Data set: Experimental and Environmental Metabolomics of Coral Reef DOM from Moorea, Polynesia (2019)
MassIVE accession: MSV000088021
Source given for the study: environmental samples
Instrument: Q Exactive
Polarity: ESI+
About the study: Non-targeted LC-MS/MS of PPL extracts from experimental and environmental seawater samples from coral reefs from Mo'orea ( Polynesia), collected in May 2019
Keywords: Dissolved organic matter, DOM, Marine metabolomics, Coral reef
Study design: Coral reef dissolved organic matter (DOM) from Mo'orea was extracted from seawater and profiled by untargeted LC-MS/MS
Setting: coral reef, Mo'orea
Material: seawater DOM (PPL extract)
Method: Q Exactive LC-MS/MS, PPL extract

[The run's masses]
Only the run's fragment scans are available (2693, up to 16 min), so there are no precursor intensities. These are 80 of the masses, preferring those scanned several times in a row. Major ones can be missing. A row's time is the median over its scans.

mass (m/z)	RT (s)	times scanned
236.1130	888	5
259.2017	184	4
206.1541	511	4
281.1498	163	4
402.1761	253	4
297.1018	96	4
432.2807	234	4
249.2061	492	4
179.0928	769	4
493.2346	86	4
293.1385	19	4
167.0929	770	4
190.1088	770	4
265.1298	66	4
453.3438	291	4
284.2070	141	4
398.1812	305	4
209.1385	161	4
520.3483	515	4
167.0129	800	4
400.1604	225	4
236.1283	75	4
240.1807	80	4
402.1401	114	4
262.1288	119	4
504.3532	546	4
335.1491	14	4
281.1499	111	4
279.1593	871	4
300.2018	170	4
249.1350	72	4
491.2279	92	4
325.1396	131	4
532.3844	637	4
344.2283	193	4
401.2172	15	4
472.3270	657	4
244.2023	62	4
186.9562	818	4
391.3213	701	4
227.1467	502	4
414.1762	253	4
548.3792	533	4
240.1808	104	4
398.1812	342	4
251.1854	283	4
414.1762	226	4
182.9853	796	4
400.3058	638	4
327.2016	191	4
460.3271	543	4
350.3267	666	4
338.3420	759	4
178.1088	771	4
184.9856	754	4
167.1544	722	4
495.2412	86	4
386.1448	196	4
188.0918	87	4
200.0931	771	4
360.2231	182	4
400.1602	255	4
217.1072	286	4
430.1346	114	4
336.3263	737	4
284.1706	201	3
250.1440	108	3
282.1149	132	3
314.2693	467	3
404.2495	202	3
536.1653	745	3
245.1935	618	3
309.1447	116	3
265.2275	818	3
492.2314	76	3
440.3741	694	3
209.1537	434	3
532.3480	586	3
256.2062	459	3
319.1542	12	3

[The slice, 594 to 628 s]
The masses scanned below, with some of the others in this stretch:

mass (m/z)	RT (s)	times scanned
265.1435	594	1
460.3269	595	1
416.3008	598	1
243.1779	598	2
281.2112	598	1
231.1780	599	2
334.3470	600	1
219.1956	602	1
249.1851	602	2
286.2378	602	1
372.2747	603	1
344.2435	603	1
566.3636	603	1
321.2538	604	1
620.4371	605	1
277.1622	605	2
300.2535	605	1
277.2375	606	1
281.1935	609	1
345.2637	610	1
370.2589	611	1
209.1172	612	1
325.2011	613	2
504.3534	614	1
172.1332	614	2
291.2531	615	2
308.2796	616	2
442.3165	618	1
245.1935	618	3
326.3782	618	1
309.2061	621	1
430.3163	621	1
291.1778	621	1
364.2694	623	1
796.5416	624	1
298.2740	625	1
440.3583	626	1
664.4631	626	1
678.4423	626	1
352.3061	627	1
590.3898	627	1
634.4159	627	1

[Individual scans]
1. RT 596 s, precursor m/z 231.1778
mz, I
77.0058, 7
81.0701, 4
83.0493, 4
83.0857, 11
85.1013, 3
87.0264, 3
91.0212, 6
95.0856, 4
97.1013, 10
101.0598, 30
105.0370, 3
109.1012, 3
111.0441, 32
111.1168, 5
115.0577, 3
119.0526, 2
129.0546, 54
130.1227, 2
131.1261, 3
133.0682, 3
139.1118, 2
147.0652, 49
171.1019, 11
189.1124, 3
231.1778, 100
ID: Composition C13H27OS+; not identified further. This scan alone may not settle the call. Some main peaks are unassigned, so the spectrum may be mixed.

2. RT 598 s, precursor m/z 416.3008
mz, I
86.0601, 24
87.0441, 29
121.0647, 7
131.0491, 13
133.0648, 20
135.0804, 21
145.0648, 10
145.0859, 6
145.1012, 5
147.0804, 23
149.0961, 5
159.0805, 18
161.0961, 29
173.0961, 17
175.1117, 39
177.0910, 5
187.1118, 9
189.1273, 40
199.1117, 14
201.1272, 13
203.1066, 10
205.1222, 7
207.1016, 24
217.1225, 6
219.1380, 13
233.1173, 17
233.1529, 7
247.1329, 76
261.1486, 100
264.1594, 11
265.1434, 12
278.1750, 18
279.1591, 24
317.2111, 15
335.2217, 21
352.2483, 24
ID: Composition C22H42NO6+; not identified further. This scan alone may not settle the call.
Peaks: 87.0441 C4H7O2+; 121.0647 C8H9O+; 131.0491 C9H7O+; 133.0648 C9H9O+; 135.0804 C9H11O+; 145.0648 C10H9O+; 145.0859 C7H13O3+; 145.1012 C11H13+; 147.0804 C10H11O+; 149.0961 C10H13O+; 159.0805 C11H11O+; 161.0961 C11H13O+; 173.0961 C12H13O+; 175.1117 C12H15O+; 177.0910 C11H13O2+; 187.1118 C13H15O+; 189.1273 C13H17O+; 199.1117 C14H15O+; 201.1272 C14H17O+; 203.1066 C13H15O2+; 205.1222 C13H17O2+; 207.1016 C12H15O3+; 217.1225 C14H17O2+; 219.1380 C14H19O2+; 317.2111 C20H29O3+; 335.2217 C20H31O4+; 352.2483 C20H34NO4+

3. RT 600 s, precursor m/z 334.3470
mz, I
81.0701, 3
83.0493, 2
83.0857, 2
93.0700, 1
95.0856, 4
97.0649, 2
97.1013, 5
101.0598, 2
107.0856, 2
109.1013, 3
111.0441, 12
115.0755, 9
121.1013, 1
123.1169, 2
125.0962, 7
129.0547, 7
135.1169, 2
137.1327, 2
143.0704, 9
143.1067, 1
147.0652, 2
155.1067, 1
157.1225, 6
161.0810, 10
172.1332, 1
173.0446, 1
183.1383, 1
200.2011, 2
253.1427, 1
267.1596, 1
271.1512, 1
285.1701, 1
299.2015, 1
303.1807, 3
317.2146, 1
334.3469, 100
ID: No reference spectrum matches. Formula: undetermined. Low-mass fragments fit 137.1327 C10H17+, 135.1169 C10H15+, 129.0547 C6H9O3+, 125.0962 C8H13O+, 123.1169 C9H15+, 121.1013 C9H13+, 115.0755 C6H11O2+, 111.0441 C6H7O2+, 109.1013 C8H13+, 107.0856 C8H11+, 101.0598 C5H9O2+, 97.1013 C7H13+, 97.0649 C6H9O+, 95.0856 C7H11+, 93.0700 C7H9+, 83.0857 C6H11+, 83.0493 C5H7O+, 81.0701 C6H9+.

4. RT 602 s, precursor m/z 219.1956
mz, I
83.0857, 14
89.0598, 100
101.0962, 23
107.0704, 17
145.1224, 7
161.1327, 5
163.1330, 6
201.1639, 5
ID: Tentatively 1-[2-(2-butoxyethoxy)ethoxy]butane, CCCCOCCOCCOCCCC or a related isomer (C12H26O3, [M+H]+).
Peaks: 83.0857 C6H11+; 101.0962 C6H13O+; 107.0704 C4H11O3+; 145.1224 C8H17O2+; 163.1330 C8H19O3+

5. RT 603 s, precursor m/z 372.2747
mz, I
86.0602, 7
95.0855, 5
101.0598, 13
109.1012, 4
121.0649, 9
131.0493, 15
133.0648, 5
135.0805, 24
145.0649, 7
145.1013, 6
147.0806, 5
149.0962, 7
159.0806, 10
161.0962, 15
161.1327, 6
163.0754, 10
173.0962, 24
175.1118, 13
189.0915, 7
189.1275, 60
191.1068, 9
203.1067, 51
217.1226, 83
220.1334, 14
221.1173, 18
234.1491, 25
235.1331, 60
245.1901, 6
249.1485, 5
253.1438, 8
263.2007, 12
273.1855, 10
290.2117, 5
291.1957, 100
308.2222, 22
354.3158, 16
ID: Composition C20H38NO5+; not identified further. This scan alone may not settle the call.
Peaks: 95.0855 C7H11+; 101.0598 C5H9O2+; 109.1012 C8H13+; 121.0649 C8H9O+; 131.0493 C9H7O+; 133.0648 C9H9O+; 135.0805 C9H11O+; 145.0649 C10H9O+; 145.1013 C11H13+; 147.0806 C10H11O+; 149.0962 C10H13O+; 159.0806 C11H11O+; 161.0962 C11H13O+; 161.1327 C12H17+; 163.0754 C10H11O2+; 173.0962 C12H13O+; 175.1118 C12H15O+; 189.0915 C12H13O2+; 189.1275 C13H17O+; 191.1068 C12H15O2+; 203.1067 C13H15O2+; 245.1901 C17H25O+; 263.2007 C17H27O2+; 273.1855 C18H25O2+; 290.2117 C18H28NO2+; 291.1957 C18H27O3+; 308.2222 C18H30NO3+

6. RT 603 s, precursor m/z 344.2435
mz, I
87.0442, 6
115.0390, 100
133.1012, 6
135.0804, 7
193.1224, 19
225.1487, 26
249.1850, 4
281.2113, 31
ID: Ion formula probably C18H34NO5+.
Peaks: 87.0442 C4H7O2+; 115.0390 C5H7O3+; 133.1012 C10H13+; 135.0804 C9H11O+; 225.1487 C13H21O3+; 249.1850 C16H25O2+; 281.2113 C17H29O3+

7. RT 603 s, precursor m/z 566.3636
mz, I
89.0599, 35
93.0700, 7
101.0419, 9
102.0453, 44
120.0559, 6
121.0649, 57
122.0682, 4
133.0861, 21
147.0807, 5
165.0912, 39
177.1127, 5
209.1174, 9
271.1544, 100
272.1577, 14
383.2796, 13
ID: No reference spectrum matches. Formula: undetermined. Low-mass fragments fit 133.0861 C6H13O3+, 121.0649 C8H9O+, 120.0559 C6H6N3+, 93.0700 C7H9+, 89.0599 C4H9O2+. Commonly read as 133.0861 (polyethylene glycol unit), 89.0599 (polyethylene glycol unit), though other structures fit.

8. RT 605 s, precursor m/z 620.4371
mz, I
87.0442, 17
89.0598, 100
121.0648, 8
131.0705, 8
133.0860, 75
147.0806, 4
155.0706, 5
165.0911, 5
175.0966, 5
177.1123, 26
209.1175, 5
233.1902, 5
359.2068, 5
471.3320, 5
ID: Tentatively CCCCCCCCc1ccc(OCCOCCOCCOCCOCCOCCOCCOCCOCCO)cc1 or a related isomer (C32H58O10, [M+NH4]+).
Peaks: 87.0442 C4H7O2+; 89.0598 C4H9O2+; 121.0648 C8H9O+; 131.0705 C6H11O3+; 133.0860 C6H13O3+; 147.0806 C10H11O+; 155.0706 C8H11O3+; 165.0911 C10H13O2+; 175.0966 C8H15O4+; 177.1123 C8H17O4+; 209.1175 C12H17O3+; 233.1902 C16H25O+; 359.2068 C18H31O7+; 471.3320 C26H47O7+

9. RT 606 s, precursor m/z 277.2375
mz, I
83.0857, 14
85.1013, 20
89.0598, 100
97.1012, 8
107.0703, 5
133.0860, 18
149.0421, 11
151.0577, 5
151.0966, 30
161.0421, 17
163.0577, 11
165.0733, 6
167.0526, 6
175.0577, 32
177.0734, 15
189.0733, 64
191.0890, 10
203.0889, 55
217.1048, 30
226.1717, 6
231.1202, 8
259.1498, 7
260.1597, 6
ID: C15H33O4+; most likely C15H32O4 as [M+H]+. No structure assigned.

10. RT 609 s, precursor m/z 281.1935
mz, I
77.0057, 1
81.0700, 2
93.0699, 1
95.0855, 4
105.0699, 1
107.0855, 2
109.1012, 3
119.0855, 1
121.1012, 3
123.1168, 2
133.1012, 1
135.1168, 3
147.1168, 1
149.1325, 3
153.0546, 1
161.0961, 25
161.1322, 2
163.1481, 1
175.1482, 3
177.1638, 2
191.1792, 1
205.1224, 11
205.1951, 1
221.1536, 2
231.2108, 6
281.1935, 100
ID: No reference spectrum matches. Formula: undetermined. Low-mass fragments fit 161.1322 C12H17+, 149.1325 C11H17+, 147.1168 C11H15+, 135.1168 C10H15+, 133.1012 C10H13+, 123.1168 C9H15+, 121.1012 C9H13+, 119.0855 C9H11+, 109.1012 C8H13+, 107.0855 C8H11+, 95.0855 C7H11+, 81.0700 C6H9+.

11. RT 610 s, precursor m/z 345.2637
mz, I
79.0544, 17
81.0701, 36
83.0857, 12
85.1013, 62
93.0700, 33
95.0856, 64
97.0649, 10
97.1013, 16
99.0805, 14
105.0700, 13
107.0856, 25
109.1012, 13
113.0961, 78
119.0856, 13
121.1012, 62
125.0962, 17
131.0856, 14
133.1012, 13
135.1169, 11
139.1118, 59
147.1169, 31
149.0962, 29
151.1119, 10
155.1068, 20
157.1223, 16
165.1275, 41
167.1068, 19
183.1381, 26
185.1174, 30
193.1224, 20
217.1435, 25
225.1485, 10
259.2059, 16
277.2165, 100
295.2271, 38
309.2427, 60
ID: A weak lead: FA 18:1;O3 methyl ester, C19H36O5, [M+H]+.
Peaks: 79.0544 C6H7+; 81.0701 C6H9+; 83.0857 C6H11+; 85.1013 C6H13+; 93.0700 C7H9+; 95.0856 C7H11+; 97.0649 C6H9O+; 97.1013 C7H13+; 99.0805 C6H11O+; 105.0700 C8H9+; 107.0856 C8H11+; 109.1012 C8H13+; 113.0961 C7H13O+; 119.0856 C9H11+; 121.1012 C9H13+; 125.0962 C8H13O+; 131.0856 C10H11+; 133.1012 C10H13+; 135.1169 C10H15+; 139.1118 C9H15O+; 147.1169 C11H15+; 149.0962 C10H13O+; 151.1119 C10H15O+; 155.1068 C9H15O2+; 157.1223 C9H17O2+; 165.1275 C11H17O+; 167.1068 C10H15O2+; 183.1381 C11H19O2+; 185.1174 C10H17O3+; 217.1435 C11H21O4+; 259.2059 C18H27O+; 277.2165 C18H29O2+; 295.2271 C18H31O3+; 309.2427 C19H33O3+

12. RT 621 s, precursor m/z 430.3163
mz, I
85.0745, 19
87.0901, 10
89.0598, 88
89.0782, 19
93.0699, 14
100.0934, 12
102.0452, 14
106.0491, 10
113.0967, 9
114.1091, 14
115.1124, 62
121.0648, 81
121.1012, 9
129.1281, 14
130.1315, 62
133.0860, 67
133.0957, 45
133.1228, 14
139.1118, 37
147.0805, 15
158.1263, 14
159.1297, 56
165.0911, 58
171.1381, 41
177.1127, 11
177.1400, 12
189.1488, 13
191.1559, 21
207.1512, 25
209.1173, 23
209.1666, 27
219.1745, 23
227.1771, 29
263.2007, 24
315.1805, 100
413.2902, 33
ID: C23H44NO6+; most likely C23H40O6 as [M+NH4]+. No structure assigned.
Peaks: 93.0699 C7H9+; 113.0967 C7H13O+; 115.1124 C7H15O+; 121.0648 C8H9O+; 121.1012 C9H13+; 129.1281 C8H17O+; 133.1228 C7H17O2+; 139.1118 C9H15O+; 147.0805 C10H11O+; 165.0911 C10H13O2+; 171.1381 C10H19O2+; 189.1488 C10H21O3+; 209.1173 C12H17O3+; 219.1745 C15H23O+; 315.1805 C16H27O6+; 413.2902 C23H41O6+

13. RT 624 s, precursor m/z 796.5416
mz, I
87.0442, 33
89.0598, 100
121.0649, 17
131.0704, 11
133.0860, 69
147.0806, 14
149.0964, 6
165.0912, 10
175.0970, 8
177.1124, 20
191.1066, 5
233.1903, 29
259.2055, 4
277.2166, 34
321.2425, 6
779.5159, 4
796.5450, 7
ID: C40H78NO14+; most likely C40H74O14 as [M+NH4]+. No structure assigned. Class: Benzene and substituted derivatives.
Peaks: 87.0442 C4H7O2+; 89.0598 C4H9O2+; 121.0649 C8H9O+; 131.0704 C6H11O3+; 133.0860 C6H13O3+; 147.0806 C10H11O+; 149.0964 C10H13O+; 165.0912 C10H13O2+; 175.0970 C8H15O4+; 177.1124 C8H17O4+; 191.1066 C12H15O2+; 233.1903 C16H25O+; 259.2055 C18H27O+; 277.2166 C18H29O2+; 321.2425 C20H33O3+; 779.5159 C40H75O14+; 796.5450 C40H78NO14+ precursor
Chance of each structure for C40H74O14 [M+NH4]+: Triton X-100.13, CC(C)(C)CC(C)(C)c1ccc(OCCOCCOCCOCCOCCOCCOCCOCCOCCOCCOCCOCCOCCO)cc1: 0.48; CCCCCCCCc1ccc(OCCOCCOCCOCCOCCOCCOCCOCCOCCOCCOCCOCCOCCO)cc1: 0.15; other: 0.37

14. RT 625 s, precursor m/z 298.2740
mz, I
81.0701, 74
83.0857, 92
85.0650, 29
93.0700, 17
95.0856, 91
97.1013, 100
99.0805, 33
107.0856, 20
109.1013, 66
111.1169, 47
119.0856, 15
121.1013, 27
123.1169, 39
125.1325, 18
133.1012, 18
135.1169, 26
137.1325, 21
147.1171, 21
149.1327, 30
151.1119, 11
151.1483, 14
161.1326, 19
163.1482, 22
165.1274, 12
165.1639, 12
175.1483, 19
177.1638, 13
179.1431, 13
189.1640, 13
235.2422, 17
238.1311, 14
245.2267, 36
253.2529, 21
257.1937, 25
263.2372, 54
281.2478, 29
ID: Composition C18H36NO2+; not identified further.
Peaks: 81.0701 C6H9+; 83.0857 C6H11+; 85.0650 C5H9O+; 93.0700 C7H9+; 95.0856 C7H11+; 97.1013 C7H13+; 99.0805 C6H11O+; 107.0856 C8H11+; 109.1013 C8H13+; 111.1169 C8H15+; 119.0856 C9H11+; 121.1013 C9H13+; 123.1169 C9H15+; 125.1325 C9H17+; 133.1012 C10H13+; 135.1169 C10H15+; 137.1325 C10H17+; 147.1171 C11H15+; 149.1327 C11H17+; 151.1119 C10H15O+; 151.1483 C11H19+; 161.1326 C12H17+; 163.1482 C12H19+; 165.1639 C12H21+; 235.2422 C17H31+; 245.2267 C18H29+; 253.2529 C17H33O+; 263.2372 C18H31O+; 281.2478 C18H33O2+

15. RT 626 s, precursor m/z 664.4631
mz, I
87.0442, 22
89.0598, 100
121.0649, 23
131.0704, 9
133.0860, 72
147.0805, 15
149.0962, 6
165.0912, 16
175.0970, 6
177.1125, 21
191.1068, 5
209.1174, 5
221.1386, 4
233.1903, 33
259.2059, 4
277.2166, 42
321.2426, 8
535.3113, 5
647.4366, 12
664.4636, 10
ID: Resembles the [M+NH4]+ spectrum of Nonoxynol-9 (CCCCCCCCCc1ccc(OCCOCCOCCOCCOCCOCCOCCOCCOCCO)cc1, m/z 634.4525); the precursor differs by +CH2O. Formula C34H62O11, [M+NH4]+. The link is tentative.
Peaks: 87.0442 C4H7O2+; 89.0598 C4H9O2+; 121.0649 C8H9O+; 131.0704 C6H11O3+; 133.0860 C6H13O3+; 147.0805 C10H11O+; 149.0962 C10H13O+; 165.0912 C10H13O2+; 175.0970 C8H15O4+; 177.1125 C8H17O4+; 191.1068 C12H15O2+; 209.1174 C12H17O3+; 221.1386 C10H21O5+; 277.2166 C18H29O2+; 321.2426 C20H33O3+; 647.4366 C34H63O11+; 664.4636 C34H66NO11+ precursor

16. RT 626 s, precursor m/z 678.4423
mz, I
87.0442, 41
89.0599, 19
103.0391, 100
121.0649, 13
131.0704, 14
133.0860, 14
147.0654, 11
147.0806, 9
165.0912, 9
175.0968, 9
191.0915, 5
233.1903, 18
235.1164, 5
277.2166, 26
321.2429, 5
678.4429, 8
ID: C34H64NO12+; most likely C34H60O12 as [M+NH4]+. No structure assigned.
Peaks: 87.0442 C4H7O2+; 89.0599 C4H9O2+; 103.0391 C4H7O3+; 121.0649 C8H9O+; 131.0704 C6H11O3+; 133.0860 C6H13O3+; 147.0654 C6H11O4+; 147.0806 C10H11O+; 165.0912 C10H13O2+; 175.0968 C8H15O4+; 191.0915 C8H15O5+; 233.1903 C16H25O+; 277.2166 C18H29O2+; 321.2429 C20H33O3+; 678.4429 C34H64NO12+ precursor
Chance of each structure for C34H60O12 [M+NH4]+: CC(C)(C)CC(C)(C)c1ccc(OCCOCCOCCOCCOCCOCCOCCOCCOCCOCC(=O)O)cc1 (in silico): 0.13; CCCCCCCCc1ccc(OCCOCCOCCOCCOCCOCCOCCOCCOCCOCC(=O)O)cc1: 0.09; other: 0.78

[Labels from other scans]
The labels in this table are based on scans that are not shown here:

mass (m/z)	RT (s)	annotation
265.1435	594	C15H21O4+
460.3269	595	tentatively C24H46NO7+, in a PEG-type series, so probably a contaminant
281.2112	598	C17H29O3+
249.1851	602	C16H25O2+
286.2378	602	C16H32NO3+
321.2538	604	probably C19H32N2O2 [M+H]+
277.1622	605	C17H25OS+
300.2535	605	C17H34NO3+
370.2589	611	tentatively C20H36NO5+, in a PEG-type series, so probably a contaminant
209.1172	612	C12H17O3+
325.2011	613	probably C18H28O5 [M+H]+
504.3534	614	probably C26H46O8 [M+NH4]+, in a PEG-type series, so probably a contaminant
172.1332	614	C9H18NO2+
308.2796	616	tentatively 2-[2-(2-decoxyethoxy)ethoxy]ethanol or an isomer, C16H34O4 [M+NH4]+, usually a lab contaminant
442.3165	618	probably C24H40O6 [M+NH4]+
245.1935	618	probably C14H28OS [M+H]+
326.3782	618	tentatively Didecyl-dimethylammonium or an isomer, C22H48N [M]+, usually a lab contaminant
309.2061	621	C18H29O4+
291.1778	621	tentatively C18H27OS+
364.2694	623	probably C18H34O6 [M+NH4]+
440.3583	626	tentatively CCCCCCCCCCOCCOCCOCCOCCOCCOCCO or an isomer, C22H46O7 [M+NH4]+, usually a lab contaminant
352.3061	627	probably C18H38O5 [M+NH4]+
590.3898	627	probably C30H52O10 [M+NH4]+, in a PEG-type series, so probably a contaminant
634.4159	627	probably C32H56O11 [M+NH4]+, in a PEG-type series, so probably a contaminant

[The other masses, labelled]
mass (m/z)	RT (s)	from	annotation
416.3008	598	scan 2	probably C22H42NO6+, in a PEG-type series, so probably a contaminant
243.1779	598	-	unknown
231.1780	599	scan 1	probably C13H27OS+ (the spectrum may be mixed)
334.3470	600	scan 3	unknown
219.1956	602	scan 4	tentatively 1-[2-(2-butoxyethoxy)ethoxy]butane or an isomer, C12H26O3 [M+H]+, usually a lab contaminant
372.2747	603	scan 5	probably C20H38NO5+, in a PEG-type series, so probably a contaminant
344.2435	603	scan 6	tentatively C18H34NO5+
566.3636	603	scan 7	unknown
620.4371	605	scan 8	tentatively CCCCCCCCc1ccc(OCCOCCOCCOCCOCCOCCOCCOCCOCCO)cc1 or an isomer, C32H58O10 [M+NH4]+, usually a lab contaminant
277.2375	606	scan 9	probably C15H32O4 [M+H]+
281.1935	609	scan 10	unknown
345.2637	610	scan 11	tentatively FA 18:1;O3 methyl ester, C19H36O5 [M+H]+
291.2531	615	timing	probably [M+H]+ of the molecule that gives 308.2796 (tentatively 2-[2-(2-decoxyethoxy)ethoxy]ethanol or an isomer), usually a lab contaminant
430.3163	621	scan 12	probably C23H40O6 [M+NH4]+
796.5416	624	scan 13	probably C40H74O14 [M+NH4]+, in a PEG-type series, so probably a contaminant
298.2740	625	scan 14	C18H36NO2+
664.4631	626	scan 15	probably C34H62O11 [M+NH4]+, in a PEG-type series, so probably a contaminant
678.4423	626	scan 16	probably C34H60O12 [M+NH4]+, in a PEG-type series, so probably a contaminant

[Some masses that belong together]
- At 616 s, 2 masses probably come from one molecule, tentatively 2-[2-(2-decoxyethoxy)ethoxy]ethanol or an isomer (C16H34O4), usually a lab contaminant: 308.2796 [M+NH4]+ and 291.2531 [M+H]+.